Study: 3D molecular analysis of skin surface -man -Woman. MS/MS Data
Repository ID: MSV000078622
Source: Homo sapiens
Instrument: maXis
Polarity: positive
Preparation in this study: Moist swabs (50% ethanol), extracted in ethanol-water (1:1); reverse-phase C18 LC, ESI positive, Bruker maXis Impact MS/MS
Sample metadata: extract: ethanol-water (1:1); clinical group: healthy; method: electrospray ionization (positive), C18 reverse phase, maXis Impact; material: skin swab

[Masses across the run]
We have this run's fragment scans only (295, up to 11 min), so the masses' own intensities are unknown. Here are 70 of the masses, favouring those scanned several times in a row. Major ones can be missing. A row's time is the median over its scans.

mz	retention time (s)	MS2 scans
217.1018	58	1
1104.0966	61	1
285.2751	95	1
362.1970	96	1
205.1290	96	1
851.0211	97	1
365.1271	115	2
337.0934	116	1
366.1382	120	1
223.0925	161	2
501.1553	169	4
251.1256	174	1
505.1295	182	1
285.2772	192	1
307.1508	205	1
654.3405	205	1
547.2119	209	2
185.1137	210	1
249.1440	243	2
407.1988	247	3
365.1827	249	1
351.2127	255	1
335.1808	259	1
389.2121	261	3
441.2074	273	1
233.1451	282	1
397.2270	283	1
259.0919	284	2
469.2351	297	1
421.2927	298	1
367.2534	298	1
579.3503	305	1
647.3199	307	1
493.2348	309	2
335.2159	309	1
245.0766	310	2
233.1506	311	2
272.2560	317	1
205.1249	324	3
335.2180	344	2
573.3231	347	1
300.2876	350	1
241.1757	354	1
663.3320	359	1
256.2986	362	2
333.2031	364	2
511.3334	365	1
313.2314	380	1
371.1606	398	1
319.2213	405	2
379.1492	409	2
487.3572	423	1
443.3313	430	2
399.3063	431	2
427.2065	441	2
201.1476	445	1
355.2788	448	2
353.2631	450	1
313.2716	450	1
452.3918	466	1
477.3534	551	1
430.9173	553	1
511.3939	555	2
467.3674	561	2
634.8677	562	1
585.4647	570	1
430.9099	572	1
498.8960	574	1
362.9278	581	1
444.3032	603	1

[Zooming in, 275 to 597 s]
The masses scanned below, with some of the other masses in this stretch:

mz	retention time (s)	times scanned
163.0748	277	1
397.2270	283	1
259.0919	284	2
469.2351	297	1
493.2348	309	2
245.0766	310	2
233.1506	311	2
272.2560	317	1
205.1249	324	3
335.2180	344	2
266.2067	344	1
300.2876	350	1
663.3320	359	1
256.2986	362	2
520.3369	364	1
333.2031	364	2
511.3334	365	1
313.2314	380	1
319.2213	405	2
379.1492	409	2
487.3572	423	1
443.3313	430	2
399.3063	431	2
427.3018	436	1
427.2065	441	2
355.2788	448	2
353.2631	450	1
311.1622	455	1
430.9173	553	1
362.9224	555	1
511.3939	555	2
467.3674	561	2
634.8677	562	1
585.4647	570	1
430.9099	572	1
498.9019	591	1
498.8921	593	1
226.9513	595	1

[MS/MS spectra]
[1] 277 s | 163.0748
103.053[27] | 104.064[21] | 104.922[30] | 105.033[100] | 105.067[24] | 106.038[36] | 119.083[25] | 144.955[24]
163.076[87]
Tentatively Benzoylacetone, CC(=O)CC(=O)c1ccccc1 (C10H10O2, [M+H]+).

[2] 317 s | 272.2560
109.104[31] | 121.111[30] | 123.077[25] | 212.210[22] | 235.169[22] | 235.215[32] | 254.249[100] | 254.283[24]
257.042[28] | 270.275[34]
Ion formula probably C16H34NO2+. A better scan would help confirm this. Some main peaks are unassigned, so the spectrum may be mixed.

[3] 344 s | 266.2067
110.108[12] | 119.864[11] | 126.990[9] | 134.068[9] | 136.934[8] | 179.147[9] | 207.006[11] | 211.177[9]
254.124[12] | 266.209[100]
Ion formula probably C14H29NNaO2+. Another ion of the same compound would help confirm this.

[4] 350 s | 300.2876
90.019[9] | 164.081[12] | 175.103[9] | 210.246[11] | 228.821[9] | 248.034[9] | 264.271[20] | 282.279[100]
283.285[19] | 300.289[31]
Ion formula C18H38NO2+; adduct and structure open. Estimated probability 0.99.
Fragment ions: 282.279: C18H36NO+ loss of H2O; 300.289: C18H38NO2+ (precursor)

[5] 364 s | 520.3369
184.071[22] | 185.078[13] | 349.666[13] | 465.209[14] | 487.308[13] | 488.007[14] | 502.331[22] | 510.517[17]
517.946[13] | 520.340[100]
Ion formula probably C26H51NO7P+. A better scan would help confirm this.

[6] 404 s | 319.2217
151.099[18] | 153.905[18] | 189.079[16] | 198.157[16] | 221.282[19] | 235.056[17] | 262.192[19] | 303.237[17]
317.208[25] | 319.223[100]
Ion formula probably C18H32NaO3+. Another ion of the same compound would help confirm this. Some main peaks are unassigned, so the spectrum may be mixed.

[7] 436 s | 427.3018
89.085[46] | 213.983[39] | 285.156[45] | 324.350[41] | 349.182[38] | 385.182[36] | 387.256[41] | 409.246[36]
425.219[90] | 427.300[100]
Ion formula probably C22H44NaO6+. Another ion of the same compound would help confirm this. Some main peaks are unassigned, so the spectrum may be mixed.

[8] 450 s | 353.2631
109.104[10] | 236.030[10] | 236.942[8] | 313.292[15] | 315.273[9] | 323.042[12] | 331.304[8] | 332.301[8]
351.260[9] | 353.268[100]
Ion formula C19H38NaO4+; adduct and structure open. Another ion of the same compound would help confirm this.

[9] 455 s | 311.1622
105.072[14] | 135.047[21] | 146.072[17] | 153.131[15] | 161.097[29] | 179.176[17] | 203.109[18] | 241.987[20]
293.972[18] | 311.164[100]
Likely Avobenzone, COc1ccc(C(=O)CC(=O)c2ccc(C(C)(C)C)cc2)cc1 or a close isomer (C20H22O3, [M+H]+). Some main peaks are unassigned, so the spectrum may be mixed.

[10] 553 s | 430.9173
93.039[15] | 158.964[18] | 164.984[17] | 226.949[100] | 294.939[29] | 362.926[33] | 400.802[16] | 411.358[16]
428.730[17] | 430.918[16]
Reads as salt cluster ion. Estimated probability 0.65.

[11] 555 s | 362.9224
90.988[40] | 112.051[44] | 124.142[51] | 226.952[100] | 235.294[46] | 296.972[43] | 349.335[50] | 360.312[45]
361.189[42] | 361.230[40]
Reads as inorganic or metal-containing ion. A better scan would help confirm this. Estimated probability 0.77.

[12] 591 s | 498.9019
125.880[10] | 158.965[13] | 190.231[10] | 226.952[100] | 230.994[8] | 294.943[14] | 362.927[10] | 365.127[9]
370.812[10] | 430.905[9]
Reads as salt cluster ion. A better scan would help confirm this. Estimated probability 0.63.

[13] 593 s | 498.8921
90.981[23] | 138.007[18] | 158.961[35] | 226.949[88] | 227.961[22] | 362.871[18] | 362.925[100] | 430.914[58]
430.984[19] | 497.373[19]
Reads as inorganic or metal-containing ion. Estimated probability 0.65.

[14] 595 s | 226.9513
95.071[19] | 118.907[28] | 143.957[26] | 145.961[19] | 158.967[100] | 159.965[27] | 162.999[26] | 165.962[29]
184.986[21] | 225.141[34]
Reads as salt cluster ion. Estimated probability 0.65.

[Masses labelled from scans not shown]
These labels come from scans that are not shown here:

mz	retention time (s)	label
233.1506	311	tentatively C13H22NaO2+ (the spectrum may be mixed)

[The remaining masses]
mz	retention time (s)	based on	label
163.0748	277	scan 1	tentatively Benzoylacetone, C10H10O2 [M+H]+
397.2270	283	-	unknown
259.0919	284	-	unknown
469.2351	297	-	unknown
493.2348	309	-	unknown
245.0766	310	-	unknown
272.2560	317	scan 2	tentatively C16H34NO2+ (the spectrum may be mixed)
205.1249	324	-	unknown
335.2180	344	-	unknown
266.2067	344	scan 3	tentatively C14H29NNaO2+
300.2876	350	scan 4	C18H38NO2+
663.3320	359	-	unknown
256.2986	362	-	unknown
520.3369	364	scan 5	tentatively C26H51NO7P+
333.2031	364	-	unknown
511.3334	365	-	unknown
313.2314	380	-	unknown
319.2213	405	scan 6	tentatively C18H32NaO3+ (the spectrum may be mixed)
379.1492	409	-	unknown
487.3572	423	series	probably an ethoxylated polymer, in a series 44.026 Da apart in neutral mass
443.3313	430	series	probably an ethoxylated polymer, in a series 44.026 Da apart in neutral mass
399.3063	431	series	probably an ethoxylated polymer, in a series 44.026 Da apart in neutral mass
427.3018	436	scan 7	tentatively C22H44NaO6+ (the spectrum may be mixed)
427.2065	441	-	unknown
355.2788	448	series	probably an ethoxylated polymer, in a series 44.026 Da apart in neutral mass
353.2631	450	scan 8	probably C19H38NaO4+
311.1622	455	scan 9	likely Avobenzone or an isomer, C20H22O3 [M+H]+ (the spectrum may be mixed)
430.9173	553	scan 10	probably a salt cluster ion
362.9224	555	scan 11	probably an inorganic or metal-containing ion
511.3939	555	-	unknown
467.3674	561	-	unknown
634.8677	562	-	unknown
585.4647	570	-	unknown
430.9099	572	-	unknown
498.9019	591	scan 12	probably a salt cluster ion
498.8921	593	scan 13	probably an inorganic or metal-containing ion
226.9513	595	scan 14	probably a salt cluster ion